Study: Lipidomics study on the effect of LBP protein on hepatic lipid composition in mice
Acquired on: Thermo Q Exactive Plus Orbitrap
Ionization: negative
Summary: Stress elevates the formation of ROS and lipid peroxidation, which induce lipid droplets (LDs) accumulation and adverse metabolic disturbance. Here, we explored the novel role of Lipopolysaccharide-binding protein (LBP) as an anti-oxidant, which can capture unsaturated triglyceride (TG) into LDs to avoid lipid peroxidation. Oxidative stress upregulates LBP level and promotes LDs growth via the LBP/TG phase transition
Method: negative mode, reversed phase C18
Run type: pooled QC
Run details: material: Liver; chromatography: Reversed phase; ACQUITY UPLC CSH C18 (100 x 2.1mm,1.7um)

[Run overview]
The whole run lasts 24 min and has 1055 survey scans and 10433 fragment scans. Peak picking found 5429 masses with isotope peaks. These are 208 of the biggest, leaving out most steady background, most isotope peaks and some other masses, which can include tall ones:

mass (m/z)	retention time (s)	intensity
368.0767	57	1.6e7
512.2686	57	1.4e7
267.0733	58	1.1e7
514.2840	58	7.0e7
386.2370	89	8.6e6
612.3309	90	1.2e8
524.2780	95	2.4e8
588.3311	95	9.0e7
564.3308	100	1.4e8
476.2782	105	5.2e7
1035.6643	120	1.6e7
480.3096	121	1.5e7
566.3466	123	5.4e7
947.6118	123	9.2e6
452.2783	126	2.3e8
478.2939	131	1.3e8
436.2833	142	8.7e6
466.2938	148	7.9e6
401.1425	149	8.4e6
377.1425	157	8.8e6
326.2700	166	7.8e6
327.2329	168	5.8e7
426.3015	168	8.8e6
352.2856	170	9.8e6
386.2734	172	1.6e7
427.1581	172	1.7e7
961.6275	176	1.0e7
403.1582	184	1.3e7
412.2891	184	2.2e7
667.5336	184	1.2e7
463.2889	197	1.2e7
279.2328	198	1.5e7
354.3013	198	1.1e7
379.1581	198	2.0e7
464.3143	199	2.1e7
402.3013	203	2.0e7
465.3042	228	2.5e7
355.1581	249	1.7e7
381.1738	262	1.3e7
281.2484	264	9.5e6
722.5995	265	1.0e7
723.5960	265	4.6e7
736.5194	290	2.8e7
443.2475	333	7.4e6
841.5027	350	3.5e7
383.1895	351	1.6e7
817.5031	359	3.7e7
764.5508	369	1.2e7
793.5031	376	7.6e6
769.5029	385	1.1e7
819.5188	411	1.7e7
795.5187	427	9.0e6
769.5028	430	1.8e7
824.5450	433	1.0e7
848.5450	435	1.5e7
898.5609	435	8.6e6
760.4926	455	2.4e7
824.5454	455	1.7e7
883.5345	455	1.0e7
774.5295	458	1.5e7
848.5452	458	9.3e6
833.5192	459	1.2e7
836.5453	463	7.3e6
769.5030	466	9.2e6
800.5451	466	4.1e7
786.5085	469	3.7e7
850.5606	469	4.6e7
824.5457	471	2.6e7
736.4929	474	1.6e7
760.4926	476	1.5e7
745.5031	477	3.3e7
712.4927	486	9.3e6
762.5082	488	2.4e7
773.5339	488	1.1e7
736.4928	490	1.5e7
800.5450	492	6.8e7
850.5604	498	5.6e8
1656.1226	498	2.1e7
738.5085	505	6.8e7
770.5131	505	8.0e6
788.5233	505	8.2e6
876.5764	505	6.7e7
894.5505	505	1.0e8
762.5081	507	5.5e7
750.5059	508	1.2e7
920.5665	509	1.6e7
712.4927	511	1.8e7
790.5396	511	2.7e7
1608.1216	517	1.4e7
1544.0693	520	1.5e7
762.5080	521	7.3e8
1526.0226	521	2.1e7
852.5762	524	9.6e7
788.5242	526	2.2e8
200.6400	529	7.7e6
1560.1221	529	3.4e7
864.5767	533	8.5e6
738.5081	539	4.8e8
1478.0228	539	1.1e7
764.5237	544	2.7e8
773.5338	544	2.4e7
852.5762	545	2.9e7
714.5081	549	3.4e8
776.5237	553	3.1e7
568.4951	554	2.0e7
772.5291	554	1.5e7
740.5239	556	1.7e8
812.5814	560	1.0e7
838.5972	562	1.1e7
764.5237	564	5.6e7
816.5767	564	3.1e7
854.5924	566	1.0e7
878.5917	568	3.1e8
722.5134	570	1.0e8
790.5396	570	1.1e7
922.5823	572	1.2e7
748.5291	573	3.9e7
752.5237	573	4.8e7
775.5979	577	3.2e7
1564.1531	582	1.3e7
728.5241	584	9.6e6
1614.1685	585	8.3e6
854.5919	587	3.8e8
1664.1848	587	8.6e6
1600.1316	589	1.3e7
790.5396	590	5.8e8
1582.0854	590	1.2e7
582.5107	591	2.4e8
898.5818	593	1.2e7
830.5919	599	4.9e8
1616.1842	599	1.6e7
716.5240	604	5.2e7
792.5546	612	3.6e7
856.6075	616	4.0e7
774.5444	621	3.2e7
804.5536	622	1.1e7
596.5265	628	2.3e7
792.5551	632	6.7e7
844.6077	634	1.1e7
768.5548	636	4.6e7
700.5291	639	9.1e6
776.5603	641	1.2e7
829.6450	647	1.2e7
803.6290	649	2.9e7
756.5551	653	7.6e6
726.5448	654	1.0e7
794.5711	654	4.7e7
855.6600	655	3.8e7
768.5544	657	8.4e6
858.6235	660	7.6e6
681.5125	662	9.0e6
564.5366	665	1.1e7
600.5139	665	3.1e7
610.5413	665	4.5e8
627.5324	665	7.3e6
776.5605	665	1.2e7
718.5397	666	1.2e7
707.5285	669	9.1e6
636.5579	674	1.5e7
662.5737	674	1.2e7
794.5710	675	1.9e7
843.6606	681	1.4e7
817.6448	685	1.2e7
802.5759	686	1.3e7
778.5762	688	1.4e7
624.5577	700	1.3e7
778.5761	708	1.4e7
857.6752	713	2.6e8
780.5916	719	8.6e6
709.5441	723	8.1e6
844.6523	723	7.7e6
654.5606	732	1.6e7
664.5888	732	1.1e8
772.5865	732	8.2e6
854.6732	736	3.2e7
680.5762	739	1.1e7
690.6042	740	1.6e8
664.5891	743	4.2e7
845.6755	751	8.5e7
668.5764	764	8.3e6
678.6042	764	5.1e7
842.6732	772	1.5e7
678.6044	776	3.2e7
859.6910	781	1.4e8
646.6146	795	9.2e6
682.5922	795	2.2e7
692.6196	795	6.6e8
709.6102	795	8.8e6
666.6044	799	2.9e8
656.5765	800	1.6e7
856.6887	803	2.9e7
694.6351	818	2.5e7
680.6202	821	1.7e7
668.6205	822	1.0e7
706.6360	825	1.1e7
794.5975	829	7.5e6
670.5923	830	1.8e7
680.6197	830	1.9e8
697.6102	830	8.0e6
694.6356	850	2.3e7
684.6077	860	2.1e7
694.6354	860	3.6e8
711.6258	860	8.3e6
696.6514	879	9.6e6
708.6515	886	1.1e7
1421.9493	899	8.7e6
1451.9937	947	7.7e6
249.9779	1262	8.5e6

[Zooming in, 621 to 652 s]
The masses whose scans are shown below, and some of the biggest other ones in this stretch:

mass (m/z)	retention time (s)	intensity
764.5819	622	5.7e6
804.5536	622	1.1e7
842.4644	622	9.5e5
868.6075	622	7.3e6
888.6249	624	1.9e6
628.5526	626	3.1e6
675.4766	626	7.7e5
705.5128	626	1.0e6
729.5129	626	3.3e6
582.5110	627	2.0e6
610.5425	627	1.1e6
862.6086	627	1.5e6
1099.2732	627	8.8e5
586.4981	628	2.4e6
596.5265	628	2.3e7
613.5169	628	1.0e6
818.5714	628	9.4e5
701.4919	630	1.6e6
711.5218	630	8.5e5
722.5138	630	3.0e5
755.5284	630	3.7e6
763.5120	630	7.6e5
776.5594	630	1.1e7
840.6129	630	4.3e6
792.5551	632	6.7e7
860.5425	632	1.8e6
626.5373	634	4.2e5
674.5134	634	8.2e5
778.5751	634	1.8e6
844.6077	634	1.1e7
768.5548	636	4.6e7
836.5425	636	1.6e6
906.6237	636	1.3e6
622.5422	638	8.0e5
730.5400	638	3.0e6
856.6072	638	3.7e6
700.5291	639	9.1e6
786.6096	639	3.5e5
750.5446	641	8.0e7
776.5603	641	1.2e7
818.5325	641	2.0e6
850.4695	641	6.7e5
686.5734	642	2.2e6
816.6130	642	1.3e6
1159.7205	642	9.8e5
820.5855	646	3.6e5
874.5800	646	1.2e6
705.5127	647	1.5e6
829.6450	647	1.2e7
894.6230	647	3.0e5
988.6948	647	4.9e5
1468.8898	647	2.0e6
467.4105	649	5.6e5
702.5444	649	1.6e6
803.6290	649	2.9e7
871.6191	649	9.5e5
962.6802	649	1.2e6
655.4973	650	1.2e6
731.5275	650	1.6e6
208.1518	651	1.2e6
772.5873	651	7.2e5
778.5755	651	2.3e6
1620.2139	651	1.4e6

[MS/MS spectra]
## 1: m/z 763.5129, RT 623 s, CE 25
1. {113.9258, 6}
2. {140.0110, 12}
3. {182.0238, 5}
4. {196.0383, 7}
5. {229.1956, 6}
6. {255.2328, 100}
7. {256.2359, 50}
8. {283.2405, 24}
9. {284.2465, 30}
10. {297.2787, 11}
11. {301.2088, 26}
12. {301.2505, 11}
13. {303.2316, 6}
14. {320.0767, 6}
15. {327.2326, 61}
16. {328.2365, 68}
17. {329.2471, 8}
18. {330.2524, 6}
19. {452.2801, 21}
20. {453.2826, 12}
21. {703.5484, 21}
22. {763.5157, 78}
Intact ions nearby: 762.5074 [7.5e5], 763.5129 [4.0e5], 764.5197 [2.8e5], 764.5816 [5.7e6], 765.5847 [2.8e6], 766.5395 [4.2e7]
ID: Probably PE 38:6, C43H74NO8P, as [M-H]-. What was isolated is the M+1 isotope of that ion. Estimated probability 0.89.

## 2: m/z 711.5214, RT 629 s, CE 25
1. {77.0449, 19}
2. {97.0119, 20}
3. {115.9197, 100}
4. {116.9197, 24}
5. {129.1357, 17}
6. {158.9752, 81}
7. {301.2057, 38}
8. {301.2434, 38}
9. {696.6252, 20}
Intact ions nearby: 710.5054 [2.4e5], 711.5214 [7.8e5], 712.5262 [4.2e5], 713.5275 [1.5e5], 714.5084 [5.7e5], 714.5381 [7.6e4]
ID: Tentative composition C44H71O7-. This scan alone may not settle the call. Much of the strong signal is not assigned to this ion.

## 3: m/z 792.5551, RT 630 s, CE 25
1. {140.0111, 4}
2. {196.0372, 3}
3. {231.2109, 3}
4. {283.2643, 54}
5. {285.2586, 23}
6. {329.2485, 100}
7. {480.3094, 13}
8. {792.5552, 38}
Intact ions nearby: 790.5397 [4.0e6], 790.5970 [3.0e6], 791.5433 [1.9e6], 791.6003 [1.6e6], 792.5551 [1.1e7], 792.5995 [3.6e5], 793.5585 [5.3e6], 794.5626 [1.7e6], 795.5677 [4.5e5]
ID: [M-H]- of PE 18:0_22:5, C45H80NO8P (rule-based lipid annotation). Double-bond positions are not determined.
Assigned peaks:
140.0111 = C2H7NO4P-
283.2643 = C18H35O2-
285.2586 = C21H33-
329.2485 = C22H33O2-
480.3094 = C23H47NO7P-
792.5552 = C45H79NO8P- precursor

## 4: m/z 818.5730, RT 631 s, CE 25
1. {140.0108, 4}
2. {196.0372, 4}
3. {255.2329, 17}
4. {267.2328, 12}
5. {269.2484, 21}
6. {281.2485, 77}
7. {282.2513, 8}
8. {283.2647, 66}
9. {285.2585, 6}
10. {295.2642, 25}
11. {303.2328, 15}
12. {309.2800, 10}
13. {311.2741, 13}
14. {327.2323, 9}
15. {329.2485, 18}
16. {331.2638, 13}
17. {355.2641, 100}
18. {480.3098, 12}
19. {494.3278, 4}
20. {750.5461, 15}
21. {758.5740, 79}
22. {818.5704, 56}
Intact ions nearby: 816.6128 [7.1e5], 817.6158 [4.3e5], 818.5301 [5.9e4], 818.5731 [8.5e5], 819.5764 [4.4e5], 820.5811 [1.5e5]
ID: phosphatidylethanolamine; PE 18:0_24:6; C47H82NO8P; [M-H]-. Double-bond positions are not determined.
Assigned peaks:
140.0108 = C2H7NO4P-
196.0372 = C5H11NO5P-
255.2329 = C16H31O2-
267.2328 = C17H31O2-
269.2484 = C17H33O2-
281.2485 = C18H33O2-
283.2647 = C18H35O2-
285.2585 = C21H33-
295.2642 = C19H35O2-
303.2328 = C20H31O2-
309.2800 = C20H37O2-
311.2741 = C23H35-
327.2323 = C22H31O2-
329.2485 = C22H33O2-
331.2638 = C22H35O2-
355.2641 = C24H35O2-
480.3098 = C23H47NO7P-
818.5704 = C47H81NO8P- precursor

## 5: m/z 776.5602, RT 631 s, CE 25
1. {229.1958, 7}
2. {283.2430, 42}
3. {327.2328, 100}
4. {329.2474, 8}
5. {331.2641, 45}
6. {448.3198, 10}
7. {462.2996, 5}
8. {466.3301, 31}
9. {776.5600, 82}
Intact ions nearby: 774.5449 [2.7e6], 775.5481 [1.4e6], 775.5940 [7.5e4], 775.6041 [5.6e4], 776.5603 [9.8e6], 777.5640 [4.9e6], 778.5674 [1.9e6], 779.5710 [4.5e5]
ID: C45H80NO7P, [M-H]-: PE O-40:6 or an isomer (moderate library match). Only the total of carbons and double bonds is known. Compound class: ether phosphatidylethanolamine.
Assigned peaks:
229.1958 = C17H25-
283.2430 = C21H31-
327.2328 = C22H31O2-
329.2474 = C22H33O2-
331.2641 = C22H35O2-
448.3198 = C23H47NO5P-
466.3301 = C23H49NO6P-
776.5600 = C45H79NO7P- precursor

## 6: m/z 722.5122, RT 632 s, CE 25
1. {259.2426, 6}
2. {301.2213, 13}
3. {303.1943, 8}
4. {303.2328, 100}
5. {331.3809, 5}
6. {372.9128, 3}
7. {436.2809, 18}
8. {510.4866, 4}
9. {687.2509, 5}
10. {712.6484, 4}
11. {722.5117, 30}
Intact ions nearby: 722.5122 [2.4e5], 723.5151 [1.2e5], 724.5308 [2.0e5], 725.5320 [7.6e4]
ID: Ion C41H73NO7P-, likely [M-H]- of C41H74NO7P; structure open. Estimated probability 0.97. Class: Glycerophospholipids.
Assigned peaks:
259.2426 = C19H31-
303.2328 = C20H31O2-
722.5117 = C41H73NO7P- precursor

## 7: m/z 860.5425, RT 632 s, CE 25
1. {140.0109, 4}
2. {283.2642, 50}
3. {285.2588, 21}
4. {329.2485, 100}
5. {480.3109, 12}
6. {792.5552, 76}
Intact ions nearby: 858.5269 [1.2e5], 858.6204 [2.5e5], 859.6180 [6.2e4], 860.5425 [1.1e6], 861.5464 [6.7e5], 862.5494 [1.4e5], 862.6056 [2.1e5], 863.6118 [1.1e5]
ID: Elutes with scan 3, and together they fit one molecule, C45H80NO8P, as [M-H]- there and [M-H+HCOONa]- here. [M-H+HCOONa]- of PE 40:5, C45H80NO8P. Another ion of the same compound would help confirm this. Estimated probability 0.91.
Assigned peaks:
283.2642 = C18H35O2-
285.2588 = C21H33-
329.2485 = C22H33O2-
480.3109 = C30H42NO4-
792.5552 = C45H79NO8P- loss of CHNaO2

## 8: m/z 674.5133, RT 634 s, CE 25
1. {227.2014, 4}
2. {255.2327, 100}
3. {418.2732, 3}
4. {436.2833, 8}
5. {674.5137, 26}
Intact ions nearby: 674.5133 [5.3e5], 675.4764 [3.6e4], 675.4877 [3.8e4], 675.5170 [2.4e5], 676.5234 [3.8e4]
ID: Ion C37H73NO7P-, likely [M-H]- of C37H74NO7P; structure open. Estimated probability 0.95. Class: Glycerophospholipids.
Assigned peaks:
255.2327 = C16H31O2-
436.2833 = C21H43NO6P-
674.5137 = C37H73NO7P- precursor

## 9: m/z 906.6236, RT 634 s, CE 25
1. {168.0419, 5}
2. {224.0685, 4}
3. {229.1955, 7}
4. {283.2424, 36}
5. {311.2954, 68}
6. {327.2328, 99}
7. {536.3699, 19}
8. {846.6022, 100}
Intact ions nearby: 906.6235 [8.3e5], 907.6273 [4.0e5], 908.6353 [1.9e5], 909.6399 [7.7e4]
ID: The fragments point to phosphatidylcholine: PC 20:0_22:6, C50H88NO8P, [M+HCOO]-. Double-bond positions are not determined.
Assigned peaks:
229.1955 = C17H25-
283.2424 = C21H31-
311.2954 = C20H39O2-
327.2328 = C22H31O2-
536.3699 = C31H52O7-•
846.6022 = C49H85NO8P- loss of C2H4O2

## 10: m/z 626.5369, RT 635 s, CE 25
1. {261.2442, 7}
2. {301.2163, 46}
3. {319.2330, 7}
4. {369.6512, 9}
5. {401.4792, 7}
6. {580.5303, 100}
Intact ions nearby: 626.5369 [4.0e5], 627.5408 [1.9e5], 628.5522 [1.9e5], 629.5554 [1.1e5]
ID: Composition C37H72NO6-; not identified further. Estimated probability 0.95.
Assigned peaks:
261.2442 = C15H33O3-
301.2163 = C20H29O2-
580.5303 = C36H70NO4- loss of CH2O2

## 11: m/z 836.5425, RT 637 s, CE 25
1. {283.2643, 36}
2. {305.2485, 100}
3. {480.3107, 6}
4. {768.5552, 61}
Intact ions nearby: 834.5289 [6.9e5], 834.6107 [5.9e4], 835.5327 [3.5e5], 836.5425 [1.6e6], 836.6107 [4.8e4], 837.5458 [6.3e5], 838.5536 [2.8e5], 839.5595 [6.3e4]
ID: Composition C44H80NNaO10P-; not identified further. Estimated probability 0.97. Class: Glycerophospholipids. Another ion of the same compound would help confirm this.
Assigned peaks:
283.2643 = C18H35O2-
305.2485 = C20H33O2-
768.5552 = C43H79NO8P- loss of CHNaO2

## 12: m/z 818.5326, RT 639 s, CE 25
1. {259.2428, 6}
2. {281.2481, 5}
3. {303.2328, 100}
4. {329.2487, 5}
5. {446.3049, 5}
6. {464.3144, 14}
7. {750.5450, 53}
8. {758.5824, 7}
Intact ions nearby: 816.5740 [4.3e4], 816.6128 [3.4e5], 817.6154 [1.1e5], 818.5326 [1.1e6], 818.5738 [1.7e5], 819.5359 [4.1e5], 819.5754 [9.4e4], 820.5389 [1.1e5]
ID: [M-H+HCOONa]- of PE O-38:5, C43H78NO7P. Another ion of the same compound would help confirm this. Estimated probability 0.90.
Assigned peaks:
259.2428 = C19H31-
281.2481 = C18H33O2-
303.2328 = C20H31O2-
329.2487 = C22H33O2-
750.5450 = C43H77NO7P- loss of CHNaO2

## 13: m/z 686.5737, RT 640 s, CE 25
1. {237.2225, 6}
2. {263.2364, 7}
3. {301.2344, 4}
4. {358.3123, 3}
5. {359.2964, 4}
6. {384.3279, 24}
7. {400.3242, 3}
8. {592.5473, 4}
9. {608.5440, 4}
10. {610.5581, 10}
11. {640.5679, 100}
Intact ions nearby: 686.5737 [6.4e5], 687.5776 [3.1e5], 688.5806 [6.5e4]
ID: Composition C43H76NO5-; not identified further. Estimated probability 1.00. Class: Sphingolipids.
Assigned peaks:
237.2225 = C16H29O-
384.3279 = C26H42NO-
592.5473 = C41H70NO- loss of C2H6O4
610.5581 = C41H72NO2- loss of C2H4O3
640.5679 = C42H74NO3- loss of CH2O2

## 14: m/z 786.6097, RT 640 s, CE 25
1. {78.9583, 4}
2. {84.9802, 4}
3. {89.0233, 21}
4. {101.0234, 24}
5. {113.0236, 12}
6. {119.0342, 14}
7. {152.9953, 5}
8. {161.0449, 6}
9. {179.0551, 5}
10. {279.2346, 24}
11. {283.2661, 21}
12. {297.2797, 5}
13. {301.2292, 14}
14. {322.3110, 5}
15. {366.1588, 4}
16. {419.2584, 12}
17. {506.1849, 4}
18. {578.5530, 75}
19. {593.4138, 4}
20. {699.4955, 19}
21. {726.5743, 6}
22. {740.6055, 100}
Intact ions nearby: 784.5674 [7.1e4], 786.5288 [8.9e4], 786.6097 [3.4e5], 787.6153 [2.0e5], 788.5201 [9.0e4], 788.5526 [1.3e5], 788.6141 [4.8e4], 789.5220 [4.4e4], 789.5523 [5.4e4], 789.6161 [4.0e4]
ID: Composition C44H84NO10-; not identified further.

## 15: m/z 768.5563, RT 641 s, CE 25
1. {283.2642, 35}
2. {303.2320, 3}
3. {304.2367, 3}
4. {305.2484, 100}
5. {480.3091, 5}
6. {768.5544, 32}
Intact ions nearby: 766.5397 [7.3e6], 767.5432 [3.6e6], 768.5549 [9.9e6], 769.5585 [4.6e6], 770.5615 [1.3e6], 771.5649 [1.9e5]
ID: [M-H]- of PE 18:0_20:3, C43H80NO8P (rule-based lipid annotation).
Assigned peaks:
283.2642 = C18H35O2-
305.2484 = C20H33O2-
480.3091 = C23H47NO7P-
768.5544 = C43H79NO8P- precursor

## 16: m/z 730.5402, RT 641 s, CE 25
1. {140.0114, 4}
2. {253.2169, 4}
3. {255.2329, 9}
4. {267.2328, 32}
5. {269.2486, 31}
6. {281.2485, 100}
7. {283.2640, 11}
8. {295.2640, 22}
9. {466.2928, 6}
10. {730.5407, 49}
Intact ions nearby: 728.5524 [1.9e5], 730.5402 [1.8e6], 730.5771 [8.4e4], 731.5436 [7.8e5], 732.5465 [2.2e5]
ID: Level 3: PE 35:1 | C40H78NO8P | [M-H]-.
Assigned peaks:
140.0114 = C2H7NO4P-
253.2169 = C16H29O2-
255.2329 = C16H31O2-
267.2328 = C17H31O2-
269.2486 = C17H33O2-
281.2485 = C18H33O2-
283.2640 = C18H35O2-
295.2640 = C19H35O2-
466.2928 = C22H45NO7P-
730.5407 = C40H77NO8P- precursor

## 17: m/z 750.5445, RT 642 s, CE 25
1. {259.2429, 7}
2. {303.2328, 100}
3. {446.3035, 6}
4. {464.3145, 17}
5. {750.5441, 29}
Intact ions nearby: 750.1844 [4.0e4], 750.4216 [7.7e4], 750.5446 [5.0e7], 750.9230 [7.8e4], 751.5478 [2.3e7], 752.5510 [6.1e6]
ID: Appears at about the same time as scan 12, and the two masses fit one molecule, C43H78NO7P, as [M-H+HCOONa]- there and [M-H]- here. The ion is then C43H77NO7P-.
Assigned peaks:
259.2429 = C19H31-
303.2328 = C20H31O2-
446.3035 = C23H45NO5P-
464.3145 = C23H47NO6P-
750.5441 = C43H77NO7P- precursor

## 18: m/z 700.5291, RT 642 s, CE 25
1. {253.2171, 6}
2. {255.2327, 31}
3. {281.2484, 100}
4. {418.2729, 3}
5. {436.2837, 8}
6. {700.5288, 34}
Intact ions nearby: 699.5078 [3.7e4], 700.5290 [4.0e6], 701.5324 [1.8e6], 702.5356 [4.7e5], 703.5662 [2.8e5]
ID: Ion C39H75NO7P-, likely [M-H]- of C39H76NO7P; structure open. Estimated probability 0.99. Class: Glycerophospholipids.
Assigned peaks:
253.2171 = C16H29O2-
255.2327 = C16H31O2-
281.2484 = C18H33O2-
436.2837 = C21H43NO6P-
700.5288 = C39H75NO7P- precursor

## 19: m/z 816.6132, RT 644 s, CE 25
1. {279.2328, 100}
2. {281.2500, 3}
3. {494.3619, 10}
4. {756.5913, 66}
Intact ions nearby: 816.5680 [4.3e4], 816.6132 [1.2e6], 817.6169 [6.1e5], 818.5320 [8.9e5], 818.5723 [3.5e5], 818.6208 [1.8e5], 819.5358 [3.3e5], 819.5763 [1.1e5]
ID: Ion C45H87NO9P-, likely [M+HCOO]- of C44H86NO7P; structure open. Estimated probability 0.98. Class: Glycerophospholipids.
Assigned peaks:
279.2328 = C18H31O2-
494.3619 = C25H53NO6P-
756.5913 = C43H83NO7P- loss of C2H4O2

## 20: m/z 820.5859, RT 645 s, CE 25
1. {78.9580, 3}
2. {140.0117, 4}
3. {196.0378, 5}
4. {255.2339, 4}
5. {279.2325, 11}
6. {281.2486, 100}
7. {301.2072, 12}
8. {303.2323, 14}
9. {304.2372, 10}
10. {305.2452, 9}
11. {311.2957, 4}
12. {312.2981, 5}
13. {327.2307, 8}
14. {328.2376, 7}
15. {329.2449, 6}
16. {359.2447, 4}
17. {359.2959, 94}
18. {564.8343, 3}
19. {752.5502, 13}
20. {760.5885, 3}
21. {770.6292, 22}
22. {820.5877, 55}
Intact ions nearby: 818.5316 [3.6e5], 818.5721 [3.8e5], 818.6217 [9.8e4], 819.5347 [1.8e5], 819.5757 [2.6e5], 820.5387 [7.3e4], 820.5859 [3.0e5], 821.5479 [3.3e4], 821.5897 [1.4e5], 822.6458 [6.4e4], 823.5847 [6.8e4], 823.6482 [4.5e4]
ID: phosphatidylethanolamine; PE 18:1_24:4; C47H84NO8P; [M-H]-. Double-bond positions are not determined.
Assigned peaks:
196.0378 = C5H11NO5P-
279.2325 = C18H31O2-
281.2486 = C18H33O2-
303.2323 = C20H31O2-
311.2957 = C20H39O2-
327.2307 = C15H36O5P-
359.2959 = C24H39O2-
820.5877 = C47H83NO8P- precursor

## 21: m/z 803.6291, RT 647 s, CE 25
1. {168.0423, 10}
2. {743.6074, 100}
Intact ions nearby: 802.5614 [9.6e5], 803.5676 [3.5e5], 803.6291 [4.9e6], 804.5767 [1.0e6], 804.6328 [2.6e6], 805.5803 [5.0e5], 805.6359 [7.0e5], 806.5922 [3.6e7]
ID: SM 38:1;O2, C43H87N2O6P, [M+HCOO]-; sphingomyelin by its class-specific fragments. Only the total of carbons and double bonds is known.
Assigned peaks:
168.0423 = C4H11NO4P-
743.6074 = C42H84N2O6P- loss of C2H4O2

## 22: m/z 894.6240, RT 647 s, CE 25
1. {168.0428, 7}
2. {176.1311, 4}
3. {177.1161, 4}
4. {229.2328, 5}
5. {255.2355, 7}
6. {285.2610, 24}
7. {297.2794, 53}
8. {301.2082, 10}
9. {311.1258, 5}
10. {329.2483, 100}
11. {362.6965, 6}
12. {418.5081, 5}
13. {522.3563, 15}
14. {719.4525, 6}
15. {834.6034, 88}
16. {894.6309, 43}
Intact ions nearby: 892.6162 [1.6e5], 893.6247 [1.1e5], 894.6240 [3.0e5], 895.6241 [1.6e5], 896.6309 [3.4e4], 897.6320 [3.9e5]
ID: phosphatidylcholine; PC 19:0_22:5; C49H88NO8P; [M+HCOO]-. Chain lengths come from the fragments; sn-positions and double-bond positions are open.
Assigned peaks:
168.0428 = C4H11NO4P-
297.2794 = C19H37O2-
311.1258 = C12H24O7P-
329.2483 = C22H33O2-
522.3563 = C26H53NO7P-
834.6034 = C48H85NO8P- loss of C2H4O2
894.6309 = C50H89NO10P- precursor

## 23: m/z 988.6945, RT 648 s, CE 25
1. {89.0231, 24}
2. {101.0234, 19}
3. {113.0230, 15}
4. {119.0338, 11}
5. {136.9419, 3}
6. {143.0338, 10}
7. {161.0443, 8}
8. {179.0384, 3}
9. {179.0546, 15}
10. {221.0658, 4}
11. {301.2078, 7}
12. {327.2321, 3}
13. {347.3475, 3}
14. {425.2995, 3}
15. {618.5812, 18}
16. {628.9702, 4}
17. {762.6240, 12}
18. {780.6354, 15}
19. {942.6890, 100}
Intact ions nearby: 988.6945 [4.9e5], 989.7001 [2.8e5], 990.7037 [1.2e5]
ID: Composition C53H98NO15-; not identified further. Estimated probability 0.93. Class: Sphingolipids.
Assigned peaks:
101.0234 = C4H5O3-
618.5812 = C40H76NO3-
762.6240 = C46H84NO7-
780.6354 = C46H86NO8-
942.6890 = C52H96NO13- loss of CH2O2

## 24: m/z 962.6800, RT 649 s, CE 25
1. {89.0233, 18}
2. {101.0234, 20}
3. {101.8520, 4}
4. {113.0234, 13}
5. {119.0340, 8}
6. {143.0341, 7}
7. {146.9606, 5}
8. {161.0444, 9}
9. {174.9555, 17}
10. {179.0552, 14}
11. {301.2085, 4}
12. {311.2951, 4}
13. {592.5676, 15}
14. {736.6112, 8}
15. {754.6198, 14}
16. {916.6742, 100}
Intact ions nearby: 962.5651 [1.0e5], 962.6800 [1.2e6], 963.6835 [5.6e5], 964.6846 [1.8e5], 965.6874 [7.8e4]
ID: Composition C51H96NO15-; not identified further. Estimated probability 0.97. Class: Sphingolipids.
Assigned peaks:
101.0234 = C4H5O3-
113.0234 = C5H5O3-
119.0340 = C4H7O4-
143.0341 = C6H7O4-
161.0444 = C6H9O5-
179.0552 = C6H11O6-
592.5676 = C38H74NO3-
736.6112 = C44H82NO7-
754.6198 = C44H84NO8-
916.6742 = C50H94NO13- loss of CH2O2

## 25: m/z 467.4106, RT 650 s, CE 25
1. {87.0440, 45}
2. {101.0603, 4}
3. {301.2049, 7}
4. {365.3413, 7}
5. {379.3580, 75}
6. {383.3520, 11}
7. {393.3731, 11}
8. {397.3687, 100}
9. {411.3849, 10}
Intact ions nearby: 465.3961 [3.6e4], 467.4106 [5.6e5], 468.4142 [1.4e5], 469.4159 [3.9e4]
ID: Composition C29H55O4-; not identified further. Estimated probability 1.00. Class: Fatty Acyls.
Assigned peaks:
365.3413 = C24H45O2-
379.3580 = C25H47O2- loss of C4H8O2
383.3520 = C24H47O3- loss of C5H8O
393.3731 = C26H49O2- loss of C3H6O2
397.3687 = C25H49O3- loss of C4H6O
411.3849 = C26H51O3- loss of C3H4O

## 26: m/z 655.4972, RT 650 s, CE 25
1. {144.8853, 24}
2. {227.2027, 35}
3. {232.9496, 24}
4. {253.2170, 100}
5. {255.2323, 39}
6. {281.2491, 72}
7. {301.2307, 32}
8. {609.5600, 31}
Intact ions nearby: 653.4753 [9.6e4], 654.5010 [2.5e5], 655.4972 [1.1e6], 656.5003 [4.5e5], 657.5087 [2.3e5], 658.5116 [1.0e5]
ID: Candidate ion formulas, none certain: C40H68N2O3P- 0.12.

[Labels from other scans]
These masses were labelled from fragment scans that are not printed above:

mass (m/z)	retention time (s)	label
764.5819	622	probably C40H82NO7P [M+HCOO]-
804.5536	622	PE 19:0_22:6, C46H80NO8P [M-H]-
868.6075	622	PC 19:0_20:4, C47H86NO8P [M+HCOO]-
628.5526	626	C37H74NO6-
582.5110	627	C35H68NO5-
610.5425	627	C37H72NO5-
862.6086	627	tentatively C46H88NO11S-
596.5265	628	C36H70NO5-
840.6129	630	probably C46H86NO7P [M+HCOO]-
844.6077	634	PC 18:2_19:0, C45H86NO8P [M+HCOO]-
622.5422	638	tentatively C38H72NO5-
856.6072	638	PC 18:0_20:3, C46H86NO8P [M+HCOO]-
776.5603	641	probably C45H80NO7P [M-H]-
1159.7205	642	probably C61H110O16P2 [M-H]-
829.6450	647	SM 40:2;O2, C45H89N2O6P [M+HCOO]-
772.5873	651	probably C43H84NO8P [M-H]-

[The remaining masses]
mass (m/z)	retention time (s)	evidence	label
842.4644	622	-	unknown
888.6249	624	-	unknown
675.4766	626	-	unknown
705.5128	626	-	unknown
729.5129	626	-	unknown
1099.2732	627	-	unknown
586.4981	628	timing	probably [M+Cl]- of the molecule that gives 596.5265 (C35H69NO3)
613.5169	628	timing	probably [M+NO3]- of the molecule that gives 596.5265 (C35H69NO3)
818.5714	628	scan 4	PE 18:0_24:6, C47H82NO8P [M-H]-
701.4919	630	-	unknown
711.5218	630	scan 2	tentatively C44H71O7- (the spectrum may be mixed)
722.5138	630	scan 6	probably C41H74NO7P [M-H]-
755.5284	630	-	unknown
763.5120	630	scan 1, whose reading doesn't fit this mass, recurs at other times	unknown (perhaps background, or a peak's tail)
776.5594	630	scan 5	tentatively PE O-40:6 or an isomer, C45H80NO7P [M-H]-
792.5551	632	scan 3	PE 18:0_22:5, C45H80NO8P [M-H]-
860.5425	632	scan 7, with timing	probably [M-H+HCOONa]- of the molecule that gives 792.5551 (PE 18:0_22:5)
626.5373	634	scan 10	C37H72NO6-
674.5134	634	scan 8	probably C37H74NO7P [M-H]-
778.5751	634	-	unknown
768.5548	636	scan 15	PE 18:0_20:3, C43H80NO8P [M-H]-
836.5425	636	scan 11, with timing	probably [M-H+HCOONa]- of the molecule that gives 768.5548 (PE 18:0_20:3)
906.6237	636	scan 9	PC 20:0_22:6, C50H88NO8P [M+HCOO]-
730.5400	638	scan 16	PE 35:1, C40H78NO8P [M-H]-
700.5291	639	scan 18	probably C39H76NO7P [M-H]-
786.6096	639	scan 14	probably C44H84NO10-
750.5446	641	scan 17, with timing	probably [M-H]- of the molecule that gives 818.5325 (likely PE O-38:5)
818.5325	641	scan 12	likely PE O-38:5, C43H78NO7P [M-H+HCOONa]-
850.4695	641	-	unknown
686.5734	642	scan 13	C43H76NO5-
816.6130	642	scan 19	probably C44H86NO7P [M+HCOO]-
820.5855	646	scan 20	PE 18:1_24:4, C47H84NO8P [M-H]-
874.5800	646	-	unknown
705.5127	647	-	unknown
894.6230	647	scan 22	PC 19:0_22:5, C49H88NO8P [M+HCOO]-
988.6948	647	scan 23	C53H98NO15-
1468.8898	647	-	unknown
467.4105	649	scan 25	C29H55O4-
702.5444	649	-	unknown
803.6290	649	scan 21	SM 38:1;O2, C43H87N2O6P [M+HCOO]-
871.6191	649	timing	probably [M+HCOO+HCOONa]- of the molecule that gives 803.6290 (SM 38:1;O2)
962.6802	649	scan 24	C51H96NO15-
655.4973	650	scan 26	unknown
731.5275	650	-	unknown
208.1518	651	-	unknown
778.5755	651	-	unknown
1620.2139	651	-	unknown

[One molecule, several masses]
- At 628 s, 3 masses probably come from one molecule, C35H69NO3: 596.5265 [M+HCOO]-, 586.4981 [M+Cl]- and 613.5169 [M+NO3]-.
- At 632 s, 2 masses probably come from one molecule, PE 18:0_22:5 (C45H80NO8P): 792.5551 [M-H]- and 860.5425 [M-H+HCOONa]-.
- At 636 s, 2 masses probably come from one molecule, PE 18:0_20:3 (C43H80NO8P): 768.5548 [M-H]- and 836.5425 [M-H+HCOONa]-.
- At 641 s, 2 masses probably come from one molecule, likely PE O-38:5 (C43H78NO7P): 818.5325 [M-H+HCOONa]- and 750.5446 [M-H]-.
- At 649 s, 2 masses probably come from one molecule, SM 38:1;O2 (C43H87N2O6P): 803.6290 [M+HCOO]- and 871.6191 [M+HCOO+HCOONa]-.